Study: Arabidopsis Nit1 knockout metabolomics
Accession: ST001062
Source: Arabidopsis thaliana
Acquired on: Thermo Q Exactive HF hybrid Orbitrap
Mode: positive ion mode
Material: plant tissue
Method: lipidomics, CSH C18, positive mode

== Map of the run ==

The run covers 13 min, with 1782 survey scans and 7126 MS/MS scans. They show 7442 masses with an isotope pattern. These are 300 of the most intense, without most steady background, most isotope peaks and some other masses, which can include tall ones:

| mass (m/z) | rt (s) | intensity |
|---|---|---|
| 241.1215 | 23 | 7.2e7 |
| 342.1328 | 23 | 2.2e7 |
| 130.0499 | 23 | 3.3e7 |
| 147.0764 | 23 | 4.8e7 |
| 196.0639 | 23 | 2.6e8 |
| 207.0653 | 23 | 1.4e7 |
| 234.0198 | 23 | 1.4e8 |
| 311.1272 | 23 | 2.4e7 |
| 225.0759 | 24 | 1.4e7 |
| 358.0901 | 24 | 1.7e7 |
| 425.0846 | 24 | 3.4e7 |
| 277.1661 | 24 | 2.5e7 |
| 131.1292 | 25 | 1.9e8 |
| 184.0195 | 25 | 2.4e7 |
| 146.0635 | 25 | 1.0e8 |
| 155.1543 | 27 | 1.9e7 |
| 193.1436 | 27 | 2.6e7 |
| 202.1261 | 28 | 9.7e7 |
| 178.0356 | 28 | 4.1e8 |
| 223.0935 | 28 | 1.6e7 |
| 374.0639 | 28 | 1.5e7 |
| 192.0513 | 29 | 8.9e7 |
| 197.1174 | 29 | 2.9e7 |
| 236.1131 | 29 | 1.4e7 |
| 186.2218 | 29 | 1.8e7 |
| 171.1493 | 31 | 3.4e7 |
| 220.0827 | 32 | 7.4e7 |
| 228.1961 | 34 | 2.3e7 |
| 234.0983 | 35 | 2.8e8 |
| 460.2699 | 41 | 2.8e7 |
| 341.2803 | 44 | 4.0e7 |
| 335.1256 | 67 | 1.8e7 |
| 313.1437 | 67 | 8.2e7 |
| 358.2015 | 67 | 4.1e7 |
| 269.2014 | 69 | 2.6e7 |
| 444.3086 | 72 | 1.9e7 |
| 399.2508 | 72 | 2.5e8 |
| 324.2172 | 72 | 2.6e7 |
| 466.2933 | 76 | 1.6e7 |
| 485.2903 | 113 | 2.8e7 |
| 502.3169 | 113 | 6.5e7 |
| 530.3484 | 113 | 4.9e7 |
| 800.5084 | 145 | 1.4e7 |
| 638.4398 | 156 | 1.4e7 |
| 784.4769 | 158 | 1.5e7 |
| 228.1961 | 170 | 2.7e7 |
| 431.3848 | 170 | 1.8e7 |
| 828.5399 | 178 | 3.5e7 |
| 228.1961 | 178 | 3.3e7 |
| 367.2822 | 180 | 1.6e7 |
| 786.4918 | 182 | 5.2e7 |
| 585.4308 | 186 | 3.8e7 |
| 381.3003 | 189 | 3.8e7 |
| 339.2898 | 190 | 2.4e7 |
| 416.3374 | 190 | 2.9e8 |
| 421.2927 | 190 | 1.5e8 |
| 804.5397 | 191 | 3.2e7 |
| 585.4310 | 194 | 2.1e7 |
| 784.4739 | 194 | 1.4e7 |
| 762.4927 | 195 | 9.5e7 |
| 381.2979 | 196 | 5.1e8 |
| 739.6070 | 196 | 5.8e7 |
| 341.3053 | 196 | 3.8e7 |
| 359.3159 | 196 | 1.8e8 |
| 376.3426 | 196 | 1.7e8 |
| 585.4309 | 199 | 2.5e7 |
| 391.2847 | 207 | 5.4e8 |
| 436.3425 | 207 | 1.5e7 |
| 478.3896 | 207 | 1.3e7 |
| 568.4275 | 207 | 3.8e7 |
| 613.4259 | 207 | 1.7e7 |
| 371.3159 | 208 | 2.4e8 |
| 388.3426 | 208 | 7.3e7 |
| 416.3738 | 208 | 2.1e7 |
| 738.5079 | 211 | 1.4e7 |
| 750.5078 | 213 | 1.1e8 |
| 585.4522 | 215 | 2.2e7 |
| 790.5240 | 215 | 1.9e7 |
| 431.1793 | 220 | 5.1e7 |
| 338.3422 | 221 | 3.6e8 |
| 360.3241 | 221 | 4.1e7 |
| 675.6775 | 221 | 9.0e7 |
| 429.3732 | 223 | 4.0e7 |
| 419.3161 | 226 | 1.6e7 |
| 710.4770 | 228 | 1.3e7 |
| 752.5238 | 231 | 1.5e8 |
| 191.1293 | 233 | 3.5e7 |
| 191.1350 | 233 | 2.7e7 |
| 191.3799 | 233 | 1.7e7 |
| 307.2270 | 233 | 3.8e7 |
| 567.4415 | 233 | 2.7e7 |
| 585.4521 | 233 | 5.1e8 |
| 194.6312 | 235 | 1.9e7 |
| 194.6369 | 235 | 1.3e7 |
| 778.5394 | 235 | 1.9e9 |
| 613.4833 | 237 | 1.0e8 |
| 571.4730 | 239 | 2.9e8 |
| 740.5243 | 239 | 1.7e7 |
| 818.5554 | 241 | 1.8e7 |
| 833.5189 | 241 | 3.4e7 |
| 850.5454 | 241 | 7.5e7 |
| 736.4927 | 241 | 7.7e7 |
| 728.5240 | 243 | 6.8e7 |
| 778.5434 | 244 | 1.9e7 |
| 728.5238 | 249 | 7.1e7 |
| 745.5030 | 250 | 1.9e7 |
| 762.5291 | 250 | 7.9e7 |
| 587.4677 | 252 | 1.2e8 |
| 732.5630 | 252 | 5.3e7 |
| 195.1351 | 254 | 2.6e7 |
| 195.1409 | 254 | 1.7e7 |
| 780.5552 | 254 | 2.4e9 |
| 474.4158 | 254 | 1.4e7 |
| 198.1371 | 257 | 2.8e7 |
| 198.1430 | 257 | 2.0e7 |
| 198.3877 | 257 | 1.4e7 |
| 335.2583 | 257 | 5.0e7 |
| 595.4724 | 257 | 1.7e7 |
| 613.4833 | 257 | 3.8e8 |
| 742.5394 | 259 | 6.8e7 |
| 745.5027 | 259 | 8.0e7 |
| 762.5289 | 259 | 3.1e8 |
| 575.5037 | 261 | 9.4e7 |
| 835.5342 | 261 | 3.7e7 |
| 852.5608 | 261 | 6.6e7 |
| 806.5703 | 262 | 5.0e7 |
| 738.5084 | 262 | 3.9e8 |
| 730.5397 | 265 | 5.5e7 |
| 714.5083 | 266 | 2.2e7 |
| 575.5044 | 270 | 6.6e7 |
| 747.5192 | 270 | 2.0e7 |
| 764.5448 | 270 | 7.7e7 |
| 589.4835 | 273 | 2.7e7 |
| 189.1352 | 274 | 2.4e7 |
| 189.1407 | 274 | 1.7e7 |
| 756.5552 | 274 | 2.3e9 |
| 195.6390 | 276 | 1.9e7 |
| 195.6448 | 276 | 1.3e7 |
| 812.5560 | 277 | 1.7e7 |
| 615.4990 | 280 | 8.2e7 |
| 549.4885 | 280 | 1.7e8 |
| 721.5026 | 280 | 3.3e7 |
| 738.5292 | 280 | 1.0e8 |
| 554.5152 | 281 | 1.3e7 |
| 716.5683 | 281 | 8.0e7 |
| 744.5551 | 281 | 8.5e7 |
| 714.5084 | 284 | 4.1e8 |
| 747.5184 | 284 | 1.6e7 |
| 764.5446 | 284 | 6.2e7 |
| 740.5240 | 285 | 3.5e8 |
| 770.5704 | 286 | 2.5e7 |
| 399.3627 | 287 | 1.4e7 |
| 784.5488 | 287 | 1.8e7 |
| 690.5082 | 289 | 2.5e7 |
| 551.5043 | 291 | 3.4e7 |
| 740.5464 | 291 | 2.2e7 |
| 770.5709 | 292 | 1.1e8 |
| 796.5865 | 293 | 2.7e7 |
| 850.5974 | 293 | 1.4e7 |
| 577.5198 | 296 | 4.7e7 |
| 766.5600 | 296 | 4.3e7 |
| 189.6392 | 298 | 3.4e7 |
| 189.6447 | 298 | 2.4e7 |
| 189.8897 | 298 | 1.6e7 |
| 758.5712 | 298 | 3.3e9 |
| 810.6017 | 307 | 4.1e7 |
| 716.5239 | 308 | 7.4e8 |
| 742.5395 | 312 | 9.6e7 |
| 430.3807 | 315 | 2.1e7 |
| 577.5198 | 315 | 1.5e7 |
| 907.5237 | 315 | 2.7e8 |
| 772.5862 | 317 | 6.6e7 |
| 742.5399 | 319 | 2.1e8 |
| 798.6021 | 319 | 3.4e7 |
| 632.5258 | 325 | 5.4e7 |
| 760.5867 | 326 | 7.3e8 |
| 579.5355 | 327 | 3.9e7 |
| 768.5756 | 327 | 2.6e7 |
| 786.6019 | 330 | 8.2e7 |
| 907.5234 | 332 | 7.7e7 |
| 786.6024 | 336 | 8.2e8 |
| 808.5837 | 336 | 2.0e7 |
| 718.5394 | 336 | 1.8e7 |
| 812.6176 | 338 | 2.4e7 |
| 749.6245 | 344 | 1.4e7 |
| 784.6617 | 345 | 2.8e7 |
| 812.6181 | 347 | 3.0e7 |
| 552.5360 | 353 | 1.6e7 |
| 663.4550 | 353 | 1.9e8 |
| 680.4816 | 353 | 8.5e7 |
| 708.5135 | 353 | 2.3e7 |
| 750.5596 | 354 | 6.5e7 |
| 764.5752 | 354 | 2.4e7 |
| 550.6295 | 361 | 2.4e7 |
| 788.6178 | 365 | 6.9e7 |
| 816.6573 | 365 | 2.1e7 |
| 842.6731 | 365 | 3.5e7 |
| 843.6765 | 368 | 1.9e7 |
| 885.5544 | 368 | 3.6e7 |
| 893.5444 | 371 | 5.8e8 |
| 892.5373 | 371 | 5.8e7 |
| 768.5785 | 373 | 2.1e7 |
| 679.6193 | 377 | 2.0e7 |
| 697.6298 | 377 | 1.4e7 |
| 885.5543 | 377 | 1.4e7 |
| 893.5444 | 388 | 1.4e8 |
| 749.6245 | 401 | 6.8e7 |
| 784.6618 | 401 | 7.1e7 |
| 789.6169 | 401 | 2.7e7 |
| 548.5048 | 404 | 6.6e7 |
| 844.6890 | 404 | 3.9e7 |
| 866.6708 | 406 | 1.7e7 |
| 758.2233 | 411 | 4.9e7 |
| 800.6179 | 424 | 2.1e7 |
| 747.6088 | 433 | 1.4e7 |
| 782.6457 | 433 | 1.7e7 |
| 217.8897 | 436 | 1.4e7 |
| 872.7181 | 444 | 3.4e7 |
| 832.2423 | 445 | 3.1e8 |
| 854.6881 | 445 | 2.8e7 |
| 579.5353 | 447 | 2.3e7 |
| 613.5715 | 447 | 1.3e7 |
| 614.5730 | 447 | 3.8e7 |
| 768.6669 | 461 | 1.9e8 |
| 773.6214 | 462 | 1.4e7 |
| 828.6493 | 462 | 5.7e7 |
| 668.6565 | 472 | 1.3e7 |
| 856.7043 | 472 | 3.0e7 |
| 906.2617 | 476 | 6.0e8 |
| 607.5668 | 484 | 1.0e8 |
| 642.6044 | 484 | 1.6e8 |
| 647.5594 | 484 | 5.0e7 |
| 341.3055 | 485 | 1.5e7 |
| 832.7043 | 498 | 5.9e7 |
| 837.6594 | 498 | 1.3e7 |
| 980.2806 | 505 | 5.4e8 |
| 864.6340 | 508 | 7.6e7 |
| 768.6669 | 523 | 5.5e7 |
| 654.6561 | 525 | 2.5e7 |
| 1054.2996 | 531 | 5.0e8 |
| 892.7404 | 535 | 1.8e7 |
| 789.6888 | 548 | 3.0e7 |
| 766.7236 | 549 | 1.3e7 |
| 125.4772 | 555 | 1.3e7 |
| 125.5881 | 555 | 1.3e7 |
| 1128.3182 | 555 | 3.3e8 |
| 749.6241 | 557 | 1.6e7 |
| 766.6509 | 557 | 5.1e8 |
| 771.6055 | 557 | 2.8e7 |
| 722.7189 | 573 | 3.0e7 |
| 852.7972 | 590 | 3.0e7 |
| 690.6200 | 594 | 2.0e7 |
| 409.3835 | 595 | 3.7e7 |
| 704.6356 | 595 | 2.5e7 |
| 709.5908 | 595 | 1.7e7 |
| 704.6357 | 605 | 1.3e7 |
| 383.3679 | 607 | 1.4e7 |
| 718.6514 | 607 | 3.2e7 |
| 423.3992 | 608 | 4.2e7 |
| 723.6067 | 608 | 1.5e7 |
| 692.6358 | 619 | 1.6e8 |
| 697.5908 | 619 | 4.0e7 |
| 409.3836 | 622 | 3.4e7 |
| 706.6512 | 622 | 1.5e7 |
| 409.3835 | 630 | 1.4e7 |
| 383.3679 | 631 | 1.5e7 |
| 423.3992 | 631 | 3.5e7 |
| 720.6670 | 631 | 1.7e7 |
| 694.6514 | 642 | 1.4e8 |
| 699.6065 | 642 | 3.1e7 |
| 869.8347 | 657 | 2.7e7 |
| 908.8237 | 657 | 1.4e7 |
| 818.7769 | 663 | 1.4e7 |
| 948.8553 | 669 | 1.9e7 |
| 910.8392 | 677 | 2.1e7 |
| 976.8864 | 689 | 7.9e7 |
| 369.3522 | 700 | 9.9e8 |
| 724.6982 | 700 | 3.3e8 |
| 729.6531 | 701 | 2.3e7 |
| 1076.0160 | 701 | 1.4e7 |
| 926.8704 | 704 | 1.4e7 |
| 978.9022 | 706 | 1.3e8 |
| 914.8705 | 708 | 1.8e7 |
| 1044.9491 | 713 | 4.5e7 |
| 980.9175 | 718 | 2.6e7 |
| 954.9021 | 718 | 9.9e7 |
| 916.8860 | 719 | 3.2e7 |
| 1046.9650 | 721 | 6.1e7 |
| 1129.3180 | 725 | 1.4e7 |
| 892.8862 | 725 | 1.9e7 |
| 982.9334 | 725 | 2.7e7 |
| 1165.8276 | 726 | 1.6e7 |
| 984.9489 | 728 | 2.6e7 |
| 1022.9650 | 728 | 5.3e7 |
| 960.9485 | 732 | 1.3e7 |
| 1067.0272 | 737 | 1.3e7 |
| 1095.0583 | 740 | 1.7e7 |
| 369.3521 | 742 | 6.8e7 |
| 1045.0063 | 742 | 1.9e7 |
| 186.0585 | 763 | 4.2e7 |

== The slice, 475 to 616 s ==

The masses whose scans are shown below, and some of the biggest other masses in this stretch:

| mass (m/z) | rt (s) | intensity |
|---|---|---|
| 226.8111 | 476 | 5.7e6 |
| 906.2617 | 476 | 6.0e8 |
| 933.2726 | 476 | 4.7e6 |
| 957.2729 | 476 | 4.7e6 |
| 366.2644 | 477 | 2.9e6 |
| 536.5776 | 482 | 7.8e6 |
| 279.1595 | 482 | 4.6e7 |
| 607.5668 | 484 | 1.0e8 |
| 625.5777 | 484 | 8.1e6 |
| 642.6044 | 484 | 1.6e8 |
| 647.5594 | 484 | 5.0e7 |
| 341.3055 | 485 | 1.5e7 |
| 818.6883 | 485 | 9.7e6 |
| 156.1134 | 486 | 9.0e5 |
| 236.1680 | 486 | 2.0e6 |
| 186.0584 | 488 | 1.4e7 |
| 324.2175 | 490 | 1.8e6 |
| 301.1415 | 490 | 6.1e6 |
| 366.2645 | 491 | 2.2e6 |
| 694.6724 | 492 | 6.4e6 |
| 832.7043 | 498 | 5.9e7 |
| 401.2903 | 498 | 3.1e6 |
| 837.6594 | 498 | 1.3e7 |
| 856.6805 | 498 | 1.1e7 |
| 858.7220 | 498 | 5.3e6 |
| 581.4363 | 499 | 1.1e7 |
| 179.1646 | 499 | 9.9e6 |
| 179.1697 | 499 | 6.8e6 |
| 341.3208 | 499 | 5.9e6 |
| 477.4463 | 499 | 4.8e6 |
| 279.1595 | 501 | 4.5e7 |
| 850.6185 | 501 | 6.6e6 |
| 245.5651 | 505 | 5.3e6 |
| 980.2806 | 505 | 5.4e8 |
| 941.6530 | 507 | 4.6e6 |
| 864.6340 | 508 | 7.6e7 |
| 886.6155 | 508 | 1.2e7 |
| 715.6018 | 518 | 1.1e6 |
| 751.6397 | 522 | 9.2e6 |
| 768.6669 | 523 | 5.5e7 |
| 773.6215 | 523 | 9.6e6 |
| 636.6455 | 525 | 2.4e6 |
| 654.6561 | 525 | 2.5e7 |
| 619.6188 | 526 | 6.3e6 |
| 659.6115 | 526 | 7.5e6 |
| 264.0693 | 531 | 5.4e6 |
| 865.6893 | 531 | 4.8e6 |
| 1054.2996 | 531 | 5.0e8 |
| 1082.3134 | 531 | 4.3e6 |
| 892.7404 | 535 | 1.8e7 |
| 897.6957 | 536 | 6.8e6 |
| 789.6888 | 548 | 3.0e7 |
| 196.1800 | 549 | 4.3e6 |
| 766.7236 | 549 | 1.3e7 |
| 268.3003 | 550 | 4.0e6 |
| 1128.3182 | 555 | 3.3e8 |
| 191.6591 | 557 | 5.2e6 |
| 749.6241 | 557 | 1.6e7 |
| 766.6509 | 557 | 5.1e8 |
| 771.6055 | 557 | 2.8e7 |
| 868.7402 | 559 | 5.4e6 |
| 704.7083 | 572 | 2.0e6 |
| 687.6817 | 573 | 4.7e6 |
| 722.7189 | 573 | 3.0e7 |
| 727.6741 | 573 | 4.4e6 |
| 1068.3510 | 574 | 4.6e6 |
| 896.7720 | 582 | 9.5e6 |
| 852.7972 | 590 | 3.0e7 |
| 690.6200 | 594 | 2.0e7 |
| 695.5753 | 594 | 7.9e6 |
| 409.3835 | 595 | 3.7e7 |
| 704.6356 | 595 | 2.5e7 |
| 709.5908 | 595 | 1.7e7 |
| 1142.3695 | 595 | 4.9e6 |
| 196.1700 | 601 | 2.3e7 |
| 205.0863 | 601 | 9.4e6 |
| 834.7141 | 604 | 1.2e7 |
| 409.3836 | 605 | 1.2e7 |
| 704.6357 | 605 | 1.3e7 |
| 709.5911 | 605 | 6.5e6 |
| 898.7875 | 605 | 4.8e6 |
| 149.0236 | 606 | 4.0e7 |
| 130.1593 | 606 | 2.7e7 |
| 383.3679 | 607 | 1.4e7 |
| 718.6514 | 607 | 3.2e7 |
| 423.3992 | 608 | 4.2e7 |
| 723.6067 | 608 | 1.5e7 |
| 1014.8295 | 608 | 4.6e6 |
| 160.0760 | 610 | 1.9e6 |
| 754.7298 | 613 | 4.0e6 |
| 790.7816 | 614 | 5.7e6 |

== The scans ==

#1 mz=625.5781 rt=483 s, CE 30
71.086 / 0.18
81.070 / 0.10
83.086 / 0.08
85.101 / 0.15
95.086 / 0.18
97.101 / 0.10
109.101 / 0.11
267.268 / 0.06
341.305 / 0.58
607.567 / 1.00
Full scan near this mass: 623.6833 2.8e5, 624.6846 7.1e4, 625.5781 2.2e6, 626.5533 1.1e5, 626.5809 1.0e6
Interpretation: Level 3: C39H76O5 | [M+H]+ | DG 18:0_18:0 or isomer.
Peak assignments: 71.086 C5H11+; 81.070 C6H9+; 83.086 C6H11+; 85.101 C6H13+; 95.086 C7H11+; 97.101 C7H13+; 109.101 C8H13+; 267.268 C18H35O+; 607.567 C39H75O4+ (loss of H2O)

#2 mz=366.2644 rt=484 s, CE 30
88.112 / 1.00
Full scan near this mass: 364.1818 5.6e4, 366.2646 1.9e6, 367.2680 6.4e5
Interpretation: Best ion formula, uncertain: C21H36NO4+.
Peak assignments: 88.112 C5H14N+

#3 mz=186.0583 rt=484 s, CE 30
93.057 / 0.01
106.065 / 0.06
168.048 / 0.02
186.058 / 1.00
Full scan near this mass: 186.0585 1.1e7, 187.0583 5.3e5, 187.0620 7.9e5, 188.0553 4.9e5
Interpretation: Best ion formula, uncertain: C8H12NO2S+. The call may need more than this one scan.
Peak assignments: 93.057 C6H7N+•; 106.065 C7H8N+ (loss of CH4O2S); 168.048 C8H10NOS+ (loss of H2O); 186.058 C8H12NO2S+ (precursor)

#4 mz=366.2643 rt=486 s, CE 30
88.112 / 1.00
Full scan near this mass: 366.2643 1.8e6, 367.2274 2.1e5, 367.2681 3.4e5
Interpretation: Best ion formula, uncertain: C21H36NO4+.
Peak assignments: 88.112 C5H14N+

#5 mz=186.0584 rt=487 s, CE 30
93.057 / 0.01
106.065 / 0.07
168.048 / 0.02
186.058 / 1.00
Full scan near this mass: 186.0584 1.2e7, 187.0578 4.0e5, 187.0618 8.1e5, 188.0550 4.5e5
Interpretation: Best ion formula, uncertain: C8H12NO2S+. The call may need more than this one scan.
Peak assignments: 93.057 C6H7N+•; 106.065 C7H8N+ (loss of CH4O2S); 168.048 C8H10NOS+ (loss of H2O); 186.058 C8H12NO2S+ (precursor)

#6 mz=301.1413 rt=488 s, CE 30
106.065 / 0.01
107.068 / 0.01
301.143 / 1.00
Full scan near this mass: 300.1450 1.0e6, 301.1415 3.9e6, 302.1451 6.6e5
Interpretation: Best ion formula, uncertain: C16H22NaO4+. This scan alone may not settle the call.

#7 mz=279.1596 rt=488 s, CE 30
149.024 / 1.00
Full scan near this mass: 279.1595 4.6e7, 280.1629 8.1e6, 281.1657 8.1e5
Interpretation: [M+H]+ of C16H22O4; a weak lead is Dibutyl phthalate, CCCCOC(=O)c1ccccc1C(=O)OCCCC or something close to it.
Structure candidates for C16H22O4 [M+H]+, most likely first: Dibutyl phthalate, CCCCOC(=O)c1ccccc1C(=O)OCCCC: 0.47; Diisobutyl phthalate, CC(C)COC(=O)c1ccccc1C(=O)OCC(C)C: 0.06; Octyl hydrogen phthalate, CCCCCCCCOC(=O)c1ccccc1C(=O)O: 0.04; other: 0.43
Peak assignments: 149.024 C8H5O3+

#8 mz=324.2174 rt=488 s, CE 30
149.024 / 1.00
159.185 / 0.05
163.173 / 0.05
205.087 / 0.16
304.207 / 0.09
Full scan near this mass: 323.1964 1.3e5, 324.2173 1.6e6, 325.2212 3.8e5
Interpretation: Ion C18H30NO4+, likely [M+NH4]+ of C18H26O4; structure open.
Structure candidates for C18H26O4 [M+NH4]+, most likely first: 1-O-butyl 2-O-hexyl benzene-1,2-dicarboxylate, CCCCCCOC(=O)c1ccccc1C(=O)OCCCC: 0.12; other: 0.88
Peak assignments: 149.024 C8H5O3+

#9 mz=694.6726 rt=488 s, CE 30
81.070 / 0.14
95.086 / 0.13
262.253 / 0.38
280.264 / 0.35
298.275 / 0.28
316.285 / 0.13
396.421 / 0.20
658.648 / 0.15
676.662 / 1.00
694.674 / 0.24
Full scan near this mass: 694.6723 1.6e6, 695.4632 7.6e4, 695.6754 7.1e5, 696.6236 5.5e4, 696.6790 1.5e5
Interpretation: Likely the lipid Cer 44:1;O3 (C44H87NO4, [M+H]+).
Peak assignments: 81.070 C6H9+; 95.086 C7H11+; 262.253 C18H32N+; 280.264 C18H34NO+; 298.275 C18H36NO2+; 316.285 C18H38NO3+; 396.421 C26H54NO+; 658.648 C44H84NO2+ (loss of 2 H2O); 676.662 C44H86NO3+ (loss of H2O); 694.674 C44H88NO4+ (precursor)

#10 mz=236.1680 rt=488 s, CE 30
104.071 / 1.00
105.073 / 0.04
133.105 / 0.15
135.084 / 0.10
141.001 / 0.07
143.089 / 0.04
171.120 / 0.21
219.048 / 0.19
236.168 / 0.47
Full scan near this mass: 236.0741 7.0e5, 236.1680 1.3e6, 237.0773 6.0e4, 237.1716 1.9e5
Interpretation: Candidate ion formulas, none certain: C11H26NO2S+, score 0.73. Assuming C11H26NO2S+: fragments: 171.120 C10H19S+, 143.089 C8H15S+, 135.084 C6H15OS+, 133.105 C7H17S+, 104.071 C4H10NO2+.

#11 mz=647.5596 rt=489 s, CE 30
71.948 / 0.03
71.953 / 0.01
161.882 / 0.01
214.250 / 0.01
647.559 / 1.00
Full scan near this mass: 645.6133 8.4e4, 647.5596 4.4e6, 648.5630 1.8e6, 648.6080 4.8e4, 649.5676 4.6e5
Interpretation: Comes out with scan 1, and the two masses fit one molecule, C39H76O5, as [M+H]+ there and [M+Na]+ here. So this ion is probably C39H76NaO5+.

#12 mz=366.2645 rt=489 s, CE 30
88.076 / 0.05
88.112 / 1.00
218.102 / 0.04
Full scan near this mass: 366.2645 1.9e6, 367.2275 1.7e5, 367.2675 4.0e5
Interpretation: Best ion formula, uncertain: C21H36NO4+.
Peak assignments: 88.076 C4H10NO+; 88.112 C5H14N+

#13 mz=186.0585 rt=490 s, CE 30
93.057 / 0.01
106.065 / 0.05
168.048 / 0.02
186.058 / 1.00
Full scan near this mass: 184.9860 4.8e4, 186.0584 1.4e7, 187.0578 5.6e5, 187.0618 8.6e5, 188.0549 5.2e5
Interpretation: Best ion formula, uncertain: C8H12NO2S+. The call may need more than this one scan.
Peak assignments: 93.057 C6H7N+•; 106.065 C7H8N+ (loss of CH4O2S); 168.048 C8H10NOS+ (loss of H2O); 186.058 C8H12NO2S+ (precursor)

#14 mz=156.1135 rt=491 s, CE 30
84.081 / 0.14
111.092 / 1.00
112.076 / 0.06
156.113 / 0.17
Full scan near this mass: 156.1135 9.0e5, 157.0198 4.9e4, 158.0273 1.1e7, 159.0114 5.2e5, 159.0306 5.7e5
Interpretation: Ion C7H14N3O+, likely [M+H]+ of C7H13N3O; structure open.
Peak assignments: 84.081 C5H10N+ (loss of C2H4N2O); 111.092 C6H11N2+ (loss of CH3NO); 112.076 C6H10NO+ (loss of CH4N2); 156.113 C7H14N3O+ (precursor)

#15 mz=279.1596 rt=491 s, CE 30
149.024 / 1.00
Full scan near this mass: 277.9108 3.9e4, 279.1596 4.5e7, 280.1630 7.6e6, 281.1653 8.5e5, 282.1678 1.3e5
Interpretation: [M+H]+ of C16H22O4; a weak lead is Dibutyl phthalate, CCCCOC(=O)c1ccccc1C(=O)OCCCC or something close to it.
Structure candidates for C16H22O4 [M+H]+, most likely first: Dibutyl phthalate, CCCCOC(=O)c1ccccc1C(=O)OCCCC: 0.48; Diisobutyl phthalate, CC(C)COC(=O)c1ccccc1C(=O)OCC(C)C: 0.07; Octyl hydrogen phthalate, CCCCCCCCOC(=O)c1ccccc1C(=O)O: 0.05; MEHP, CCCCC(CC)COC(=O)c1ccccc1C(=O)O: 0.04; other: 0.36
Peak assignments: 149.024 C8H5O3+

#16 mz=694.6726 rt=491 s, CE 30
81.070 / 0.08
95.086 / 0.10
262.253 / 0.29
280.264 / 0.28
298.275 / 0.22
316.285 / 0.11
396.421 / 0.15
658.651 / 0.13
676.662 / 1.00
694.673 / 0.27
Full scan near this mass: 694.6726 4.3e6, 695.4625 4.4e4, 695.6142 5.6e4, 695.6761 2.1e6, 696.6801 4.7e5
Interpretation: Likely the lipid Cer 44:1;O3 (C44H87NO4, [M+H]+).
Peak assignments: 81.070 C6H9+; 95.086 C7H11+; 262.253 C18H32N+; 280.264 C18H34NO+; 298.275 C18H36NO2+; 316.285 C18H38NO3+; 396.421 C26H54NO+; 658.651 C44H84NO2+ (loss of 2 H2O); 676.662 C44H86NO3+ (loss of H2O); 694.673 C44H88NO4+ (precursor)

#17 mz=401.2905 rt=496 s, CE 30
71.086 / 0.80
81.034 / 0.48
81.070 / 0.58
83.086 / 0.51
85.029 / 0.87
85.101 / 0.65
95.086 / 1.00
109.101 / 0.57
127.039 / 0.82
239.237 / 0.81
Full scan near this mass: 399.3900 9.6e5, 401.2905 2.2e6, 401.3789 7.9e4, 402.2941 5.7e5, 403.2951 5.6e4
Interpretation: Composition C22H41O6+; not identified further.
Peak assignments: 71.086 C5H11+; 81.034 C5H5O+; 81.070 C6H9+; 83.086 C6H11+; 85.029 C4H5O2+; 85.101 C6H13+; 95.086 C7H11+; 109.101 C8H13+; 127.039 C6H7O3+; 239.237 C16H31O+

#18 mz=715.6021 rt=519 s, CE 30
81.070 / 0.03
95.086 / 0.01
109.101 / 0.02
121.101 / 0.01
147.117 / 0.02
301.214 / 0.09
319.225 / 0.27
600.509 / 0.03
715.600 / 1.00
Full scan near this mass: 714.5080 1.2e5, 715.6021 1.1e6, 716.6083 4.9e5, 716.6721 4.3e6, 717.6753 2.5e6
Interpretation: Ion C47H80NaO3+, likely [M+Na]+ of C47H80O3; structure open. Another ion of the same compound would help confirm this.
Peak assignments: 81.070 C6H9+; 95.086 C7H11+; 109.101 C8H13+; 121.101 C9H13+; 147.117 C11H15+; 301.214 C18H30NaO2+; 319.225 C18H32NaO3+; 715.600 C47H80NaO3+ (precursor)

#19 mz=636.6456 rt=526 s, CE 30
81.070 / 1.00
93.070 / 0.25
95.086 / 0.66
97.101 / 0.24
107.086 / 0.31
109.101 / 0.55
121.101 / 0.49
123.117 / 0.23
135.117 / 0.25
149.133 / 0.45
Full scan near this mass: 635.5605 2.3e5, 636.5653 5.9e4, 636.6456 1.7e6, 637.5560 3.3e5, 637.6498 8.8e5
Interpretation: Best ion formula, uncertain: C45H82N+. Another ion of the same compound would help confirm this.
Peak assignments: 81.070 C6H9+; 93.070 C7H9+; 95.086 C7H11+; 97.101 C7H13+; 107.086 C8H11+; 109.101 C8H13+; 121.101 C9H13+; 123.117 C9H15+; 135.117 C10H15+; 149.133 C11H17+

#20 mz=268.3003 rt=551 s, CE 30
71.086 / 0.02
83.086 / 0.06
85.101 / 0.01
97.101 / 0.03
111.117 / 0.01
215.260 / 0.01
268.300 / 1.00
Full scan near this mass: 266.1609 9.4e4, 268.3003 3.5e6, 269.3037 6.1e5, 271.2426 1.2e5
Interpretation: Composition C18H38N+; not identified further.
Peak assignments: 71.086 C5H11+; 83.086 C6H11+; 85.101 C6H13+; 97.101 C7H13+; 111.117 C8H15+; 268.300 C18H38N+ (precursor)

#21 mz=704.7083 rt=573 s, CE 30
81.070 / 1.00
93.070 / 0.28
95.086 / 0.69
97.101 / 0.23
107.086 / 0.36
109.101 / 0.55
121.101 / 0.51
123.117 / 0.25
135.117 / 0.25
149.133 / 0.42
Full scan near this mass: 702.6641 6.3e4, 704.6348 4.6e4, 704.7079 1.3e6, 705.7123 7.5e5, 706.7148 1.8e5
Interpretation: Ion C50H90N+; neutral C50H86, RDBE 8; structure open.
Peak assignments: 81.070 C6H9+; 93.070 C7H9+; 95.086 C7H11+; 97.101 C7H13+; 107.086 C8H11+; 109.101 C8H13+; 121.101 C9H13+; 123.117 C9H15+; 135.117 C10H15+; 149.133 C11H17+

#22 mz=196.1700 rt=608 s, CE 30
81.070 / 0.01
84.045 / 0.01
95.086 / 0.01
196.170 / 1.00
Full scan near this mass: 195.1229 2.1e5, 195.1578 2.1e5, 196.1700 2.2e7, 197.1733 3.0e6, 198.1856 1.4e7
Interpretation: Composition C12H22NO+; not identified further.
Peak assignments: 81.070 C6H9+; 84.045 C4H6NO+; 95.086 C7H11+; 196.170 C12H22NO+ (precursor)

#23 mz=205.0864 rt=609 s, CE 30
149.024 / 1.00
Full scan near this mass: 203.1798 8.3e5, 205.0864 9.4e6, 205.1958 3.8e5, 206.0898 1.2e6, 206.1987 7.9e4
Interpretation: Composition C12H13O3+; not identified further.
Peak assignments: 149.024 C8H5O3+ (loss of C4H8)

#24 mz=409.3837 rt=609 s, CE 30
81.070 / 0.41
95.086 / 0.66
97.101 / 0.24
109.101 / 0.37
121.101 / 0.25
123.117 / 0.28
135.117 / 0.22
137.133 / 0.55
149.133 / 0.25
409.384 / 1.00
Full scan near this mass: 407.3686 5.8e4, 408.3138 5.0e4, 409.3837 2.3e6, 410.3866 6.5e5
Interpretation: Composition C30H49+; not identified further.
Peak assignments: 81.070 C6H9+; 95.086 C7H11+; 97.101 C7H13+; 109.101 C8H13+; 121.101 C9H13+; 123.117 C9H15+; 135.117 C10H15+; 137.133 C10H17+; 149.133 C11H17+; 409.384 C30H49+ (precursor)

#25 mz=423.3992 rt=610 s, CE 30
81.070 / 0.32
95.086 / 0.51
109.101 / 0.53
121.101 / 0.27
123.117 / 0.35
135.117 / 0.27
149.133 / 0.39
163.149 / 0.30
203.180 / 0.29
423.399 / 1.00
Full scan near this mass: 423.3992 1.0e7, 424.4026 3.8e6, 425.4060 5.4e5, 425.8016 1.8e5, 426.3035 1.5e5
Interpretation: Composition C31H51+; not identified further. May be an in-source fragment.
Peak assignments: 81.070 C6H9+; 95.086 C7H11+; 109.101 C8H13+; 121.101 C9H13+; 123.117 C9H15+; 135.117 C10H15+; 149.133 C11H17+; 163.149 C12H19+; 203.180 C15H23+; 423.399 C31H51+ (precursor)

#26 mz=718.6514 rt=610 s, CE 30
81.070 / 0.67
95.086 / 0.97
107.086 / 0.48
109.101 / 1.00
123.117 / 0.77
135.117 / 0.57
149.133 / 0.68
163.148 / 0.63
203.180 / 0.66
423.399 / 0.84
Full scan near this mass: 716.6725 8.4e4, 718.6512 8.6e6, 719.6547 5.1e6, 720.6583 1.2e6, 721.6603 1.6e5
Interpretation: Ion C49H84NO2+, likely [M+NH4]+ of C49H80O2; structure open.
Structure candidates for C49H80O2 [M+NH4]+, most likely first: C=C(CCC(C)C1CCC2(C)C3CCC4C(C)(C)C(OC(=O)CCCCCCCC=CCC=CCC=CCC)CCC45CC35CCC12C)C(C)C (in silico): 0.18; CCC=CCC=CCC=CCCCCCCCC(=O)OC1CCC2(C)C3=C(CCC2C1C)C1(C)CCC(C(C)CCC(CC)=C(C)C)C1(C)CC3: 0.03; other: 0.79
Peak assignments: 81.070 C6H9+; 95.086 C7H11+; 107.086 C8H11+; 109.101 C8H13+; 123.117 C9H15+; 135.117 C10H15+; 149.133 C11H17+; 163.148 C12H19+; 203.180 C15H23+; 423.399 C31H51+

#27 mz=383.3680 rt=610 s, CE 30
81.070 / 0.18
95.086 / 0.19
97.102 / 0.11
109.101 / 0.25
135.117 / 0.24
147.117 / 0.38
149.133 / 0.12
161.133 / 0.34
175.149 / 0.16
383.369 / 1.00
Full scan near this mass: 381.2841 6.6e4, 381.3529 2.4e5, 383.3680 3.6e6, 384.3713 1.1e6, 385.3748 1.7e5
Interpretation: Composition C28H47+; not identified further.
Structure candidates, most likely first: Campesterol, CC(C)C(C)CCC(C)C1CCC2C3CC=C4CC(O)CCC4(C)C3CCC12C as [M+H-H2O]+: 0.26; 6alpha-hydroxycampestanol, CC(C)C(C)CCC(C)C1CCC2C3CC(O)C4CC(O)CCC4(C)C3CCC12C as [M+H-2H2O]+: 0.04; other: 0.70
Peak assignments: 81.070 C6H9+; 95.086 C7H11+; 97.102 C7H13+; 109.101 C8H13+; 135.117 C10H15+; 147.117 C11H15+; 149.133 C11H17+; 161.133 C12H17+; 175.149 C13H19+; 383.369 C28H47+ (precursor)

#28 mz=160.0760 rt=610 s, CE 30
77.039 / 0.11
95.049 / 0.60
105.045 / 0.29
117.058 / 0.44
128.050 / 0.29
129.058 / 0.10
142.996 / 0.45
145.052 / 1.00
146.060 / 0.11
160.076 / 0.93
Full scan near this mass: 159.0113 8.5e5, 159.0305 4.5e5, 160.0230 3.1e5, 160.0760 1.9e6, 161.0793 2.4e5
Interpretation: Composition C10H10NO+; not identified further.
Peak assignments: 77.039 C6H5+ (loss of C4H5NO); 95.049 C6H7O+ (loss of C4H3N); 117.058 C8H7N+•; 128.050 C9H6N+ (loss of CH4O); 145.052 C9H7NO+•; 146.060 C9H8NO+ (loss of CH2); 160.076 C10H10NO+ (precursor)

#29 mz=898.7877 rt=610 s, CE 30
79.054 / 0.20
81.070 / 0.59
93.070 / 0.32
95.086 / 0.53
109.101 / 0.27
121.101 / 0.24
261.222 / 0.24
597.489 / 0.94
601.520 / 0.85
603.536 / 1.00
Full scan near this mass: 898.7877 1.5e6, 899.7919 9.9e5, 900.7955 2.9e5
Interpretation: Level 3: TG 54:5 | C57H100O6 | [M+NH4]+.
Peak assignments: 79.054 C6H7+; 81.070 C6H9+; 93.070 C7H9+; 95.086 C7H11+; 109.101 C8H13+; 121.101 C9H13+; 261.222 C18H29O+; 597.489 C39H65O4+; 601.520 C39H69O4+; 603.536 C39H71O4+

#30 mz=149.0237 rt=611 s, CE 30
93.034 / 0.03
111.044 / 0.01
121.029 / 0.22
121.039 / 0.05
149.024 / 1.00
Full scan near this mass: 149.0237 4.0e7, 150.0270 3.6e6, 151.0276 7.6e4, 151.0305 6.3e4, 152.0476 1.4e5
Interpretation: Composition C8H5O3+; not identified further.
Peak assignments: 93.034 C6H5O+ (loss of C2O2); 121.029 C7H5O2+ (loss of CO); 149.024 C8H5O3+ (precursor)

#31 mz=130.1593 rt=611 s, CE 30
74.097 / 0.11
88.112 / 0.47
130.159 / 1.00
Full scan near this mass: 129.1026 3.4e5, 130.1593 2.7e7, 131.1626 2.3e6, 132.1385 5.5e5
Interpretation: Composition C8H20N+; not identified further.
Peak assignments: 74.097 C4H12N+ (loss of C4H8); 88.112 C5H14N+ (loss of C3H6); 130.159 C8H20N+ (precursor)

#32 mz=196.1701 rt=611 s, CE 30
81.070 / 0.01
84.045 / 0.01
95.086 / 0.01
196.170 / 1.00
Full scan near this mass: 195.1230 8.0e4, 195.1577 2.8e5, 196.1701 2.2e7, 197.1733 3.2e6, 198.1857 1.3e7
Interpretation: Composition C12H22NO+; not identified further.
Peak assignments: 81.070 C6H9+; 84.045 C4H6NO+; 95.086 C7H11+; 196.170 C12H22NO+ (precursor)

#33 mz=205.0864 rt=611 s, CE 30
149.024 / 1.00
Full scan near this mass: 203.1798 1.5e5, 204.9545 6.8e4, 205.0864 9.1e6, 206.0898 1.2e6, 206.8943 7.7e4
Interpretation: Composition C12H13O3+; not identified further.
Peak assignments: 149.024 C8H5O3+ (loss of C4H8)

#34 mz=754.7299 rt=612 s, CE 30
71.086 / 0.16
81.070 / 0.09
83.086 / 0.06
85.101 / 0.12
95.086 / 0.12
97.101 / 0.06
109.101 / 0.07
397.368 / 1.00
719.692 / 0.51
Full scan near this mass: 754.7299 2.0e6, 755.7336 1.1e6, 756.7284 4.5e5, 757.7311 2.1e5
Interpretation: Fragments are those of a diacylglycerol. Mass fits DG 22:0_22:0, C47H92O5, as [M+NH4]+.
Peak assignments: 71.086 C5H11+; 81.070 C6H9+; 83.086 C6H11+; 85.101 C6H13+; 95.086 C7H11+; 97.101 C7H13+; 109.101 C8H13+; 397.368 C25H49O3+; 719.692 C47H91O4+ (loss of H2O + NH3)

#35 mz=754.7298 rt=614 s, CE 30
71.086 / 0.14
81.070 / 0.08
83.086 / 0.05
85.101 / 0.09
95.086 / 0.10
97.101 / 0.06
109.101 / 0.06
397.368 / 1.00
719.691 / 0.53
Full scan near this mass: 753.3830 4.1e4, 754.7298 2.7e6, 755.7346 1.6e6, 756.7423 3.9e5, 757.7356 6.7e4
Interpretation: The fragments point to diacylglycerol: DG 22:0_22:0, C47H92O5, [M+NH4]+.
Peak assignments: 71.086 C5H11+; 81.070 C6H9+; 83.086 C6H11+; 85.101 C6H13+; 95.086 C7H11+; 97.101 C7H13+; 109.101 C8H13+; 397.368 C25H49O3+; 719.691 C47H91O4+ (loss of H2O + NH3)

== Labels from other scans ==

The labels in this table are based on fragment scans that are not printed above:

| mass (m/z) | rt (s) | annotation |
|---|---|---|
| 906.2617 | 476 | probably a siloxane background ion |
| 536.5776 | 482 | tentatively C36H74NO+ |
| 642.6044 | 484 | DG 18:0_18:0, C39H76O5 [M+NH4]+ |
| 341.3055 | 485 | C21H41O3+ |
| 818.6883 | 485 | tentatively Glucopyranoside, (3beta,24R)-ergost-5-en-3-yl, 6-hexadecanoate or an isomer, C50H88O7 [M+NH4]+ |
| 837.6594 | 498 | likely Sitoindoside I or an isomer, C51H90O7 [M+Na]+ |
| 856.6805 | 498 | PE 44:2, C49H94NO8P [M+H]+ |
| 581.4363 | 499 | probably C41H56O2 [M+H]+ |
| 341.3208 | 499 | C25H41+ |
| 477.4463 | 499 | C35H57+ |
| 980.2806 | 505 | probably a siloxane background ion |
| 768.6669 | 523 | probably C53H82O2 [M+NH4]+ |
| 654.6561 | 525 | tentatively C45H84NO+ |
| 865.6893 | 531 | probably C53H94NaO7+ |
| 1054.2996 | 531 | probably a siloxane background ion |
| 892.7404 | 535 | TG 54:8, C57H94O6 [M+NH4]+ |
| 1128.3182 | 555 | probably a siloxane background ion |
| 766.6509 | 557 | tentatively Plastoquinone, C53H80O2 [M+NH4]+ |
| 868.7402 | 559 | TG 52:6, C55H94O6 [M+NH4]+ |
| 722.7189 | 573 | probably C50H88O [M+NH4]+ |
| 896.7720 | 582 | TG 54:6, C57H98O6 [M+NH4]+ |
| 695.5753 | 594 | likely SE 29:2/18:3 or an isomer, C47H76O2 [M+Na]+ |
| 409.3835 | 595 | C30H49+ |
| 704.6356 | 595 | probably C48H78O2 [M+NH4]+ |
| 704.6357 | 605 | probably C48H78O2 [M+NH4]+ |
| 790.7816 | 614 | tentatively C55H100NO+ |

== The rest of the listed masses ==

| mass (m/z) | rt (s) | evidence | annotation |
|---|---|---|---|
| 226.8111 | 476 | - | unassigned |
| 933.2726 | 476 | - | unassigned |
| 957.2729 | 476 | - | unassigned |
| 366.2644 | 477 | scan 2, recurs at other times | tentatively C21H36NO4+ (perhaps background, or a peak's tail) |
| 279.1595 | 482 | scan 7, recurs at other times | tentatively Dibutyl phthalate or an isomer, C16H22O4 [M+H]+, usually a lab contaminant (perhaps background, or a peak's tail) |
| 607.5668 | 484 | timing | probably [M+H-H2O]+ of the molecule that gives 642.6044 (DG 18:0_18:0) |
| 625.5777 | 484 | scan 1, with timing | probably [M+H]+ of the molecule that gives 642.6044 (DG 18:0_18:0) |
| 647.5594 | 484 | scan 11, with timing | probably [M+Na]+ of the molecule that gives 642.6044 (DG 18:0_18:0) |
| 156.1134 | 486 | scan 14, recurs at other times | probably C7H13N3O [M+H]+ (perhaps background, or a peak's tail) |
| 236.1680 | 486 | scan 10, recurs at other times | unassigned (perhaps background, or a peak's tail) |
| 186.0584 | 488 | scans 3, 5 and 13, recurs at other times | tentatively C8H12NO2S+ (perhaps background, or a peak's tail) |
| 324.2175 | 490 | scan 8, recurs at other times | probably C18H26O4 [M+NH4]+ (perhaps background, or a peak's tail) |
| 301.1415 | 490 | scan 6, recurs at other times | tentatively C16H22NaO4+ (perhaps background, or a peak's tail) |
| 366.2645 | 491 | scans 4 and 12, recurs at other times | tentatively C21H36NO4+ (perhaps background, or a peak's tail) |
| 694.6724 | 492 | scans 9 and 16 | likely Cer 44:1;O3, C44H87NO4 [M+H]+ |
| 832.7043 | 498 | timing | probably [M+NH4]+ of the molecule that gives 837.6594 (likely Sitoindoside I or an isomer) |
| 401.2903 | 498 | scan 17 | C22H41O6+ |
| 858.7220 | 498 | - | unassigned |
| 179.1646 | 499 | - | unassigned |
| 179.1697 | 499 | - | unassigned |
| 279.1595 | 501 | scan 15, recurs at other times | tentatively Dibutyl phthalate or an isomer, C16H22O4 [M+H]+, usually a lab contaminant (perhaps background, or a peak's tail) |
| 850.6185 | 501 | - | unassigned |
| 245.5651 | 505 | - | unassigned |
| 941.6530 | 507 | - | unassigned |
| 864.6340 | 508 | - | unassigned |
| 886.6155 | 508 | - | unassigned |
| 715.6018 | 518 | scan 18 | probably C47H80O3 [M+Na]+ |
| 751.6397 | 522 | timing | probably [M+H]+ of the molecule that gives 768.6669 (C53H82O2) |
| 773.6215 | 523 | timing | probably [M+Na]+ of the molecule that gives 768.6669 (C53H82O2) |
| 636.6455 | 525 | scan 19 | tentatively C45H82N+ |
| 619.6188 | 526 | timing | probably [M+H-H2O]+ of the molecule that gives 654.6561 (tentatively C45H80O) |
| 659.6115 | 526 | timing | probably [M+Na]+ of the molecule that gives 654.6561 (tentatively C45H80O) |
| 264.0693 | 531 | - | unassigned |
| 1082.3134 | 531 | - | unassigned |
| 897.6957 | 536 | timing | probably [M+Na]+ of the molecule that gives 892.7404 (TG 54:8) |
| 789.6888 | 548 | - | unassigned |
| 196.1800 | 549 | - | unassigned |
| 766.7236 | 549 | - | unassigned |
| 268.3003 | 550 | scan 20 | C18H38N+ |
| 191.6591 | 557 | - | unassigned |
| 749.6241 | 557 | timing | probably [M+H]+ of the molecule that gives 766.6509 (tentatively Plastoquinone) |
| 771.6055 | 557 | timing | probably [M+Na]+ of the molecule that gives 766.6509 (tentatively Plastoquinone) |
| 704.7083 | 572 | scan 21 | C50H90N+ |
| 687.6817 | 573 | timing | probably [M+H-H2O]+ of the molecule that gives 722.7189 (C50H88O) |
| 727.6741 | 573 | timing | probably [M+Na]+ of the molecule that gives 722.7189 (C50H88O) |
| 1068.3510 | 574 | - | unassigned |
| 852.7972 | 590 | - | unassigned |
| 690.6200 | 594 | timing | probably [M+NH4]+ of the molecule that gives 695.5753 (likely SE 29:2/18:3 or an isomer) |
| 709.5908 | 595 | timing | probably [M+Na]+ of the molecule that gives 704.6356 (C48H78O2) |
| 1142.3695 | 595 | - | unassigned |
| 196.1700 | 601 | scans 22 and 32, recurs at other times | C12H22NO+ (perhaps background, or a peak's tail) |
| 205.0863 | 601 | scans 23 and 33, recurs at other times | C12H13O3+ (perhaps background, or a peak's tail) |
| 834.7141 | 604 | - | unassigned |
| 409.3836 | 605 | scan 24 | C30H49+ |
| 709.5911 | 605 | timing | probably [M+Na]+ of the molecule that gives 704.6357 (C48H78O2) |
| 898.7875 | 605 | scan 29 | TG 54:5, C57H100O6 [M+NH4]+ |
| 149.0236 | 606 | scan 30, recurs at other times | C8H5O3+ (perhaps background, or a peak's tail) |
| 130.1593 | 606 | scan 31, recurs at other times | C8H20N+ (perhaps background, or a peak's tail) |
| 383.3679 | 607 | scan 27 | C28H47+ |
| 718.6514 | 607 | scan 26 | probably C49H80O2 [M+NH4]+ |
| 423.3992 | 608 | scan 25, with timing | C31H51+, probably an in-source fragment of the molecule that gives 718.6514 (C49H80O2) |
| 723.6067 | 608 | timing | probably [M+Na]+ of the molecule that gives 718.6514 (C49H80O2) |
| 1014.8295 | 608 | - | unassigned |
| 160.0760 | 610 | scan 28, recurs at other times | C10H10NO+ (perhaps background, or a peak's tail) |
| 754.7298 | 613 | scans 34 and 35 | DG 22:0_22:0, C47H92O5 [M+NH4]+ |

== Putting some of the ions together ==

- At 484 s, 4 masses probably come from one molecule, DG 18:0_18:0 (C39H76O5): 642.6044 [M+NH4]+, 625.5777 [M+H]+, 647.5594 [M+Na]+ and 607.5668 [M+H-H2O]+.
- At 498 s, 2 masses probably come from one molecule, likely Sitoindoside I or an isomer (C51H90O7): 837.6594 [M+Na]+ and 832.7043 [M+NH4]+.
- At 523 s, 3 masses probably come from one molecule, C53H82O2: 768.6669 [M+NH4]+, 751.6397 [M+H]+ and 773.6215 [M+Na]+.
- At 525 s, 3 masses probably come from one molecule, C45H80O: 654.6561 [M+NH4]+, 659.6115 [M+Na]+ and 619.6188 [M+H-H2O]+.
- At 535 s, 2 masses probably come from one molecule, TG 54:8 (C57H94O6): 892.7404 [M+NH4]+ and 897.6957 [M+Na]+.
- At 557 s, 3 masses probably come from one molecule, tentatively Plastoquinone (C53H80O2): 766.6509 [M+NH4]+, 749.6241 [M+H]+ and 771.6055 [M+Na]+.
- At 573 s, 3 masses probably come from one molecule, C50H88O: 722.7189 [M+NH4]+, 727.6741 [M+Na]+ and 687.6817 [M+H-H2O]+.
- At 594 s, 2 masses probably come from one molecule, likely SE 29:2/18:3 or an isomer (C47H76O2): 695.5753 [M+Na]+ and 690.6200 [M+NH4]+.
- At 595 s, 2 masses probably come from one molecule, C48H78O2: 704.6356 [M+NH4]+ and 709.5908 [M+Na]+.
- At 605 s, 2 masses probably come from one molecule, C48H78O2: 704.6357 [M+NH4]+ and 709.5911 [M+Na]+.
- At 607 s, 3 masses probably come from one molecule, C49H80O2: 718.6514 [M+NH4]+, 723.6067 [M+Na]+ and 423.3992 fragment.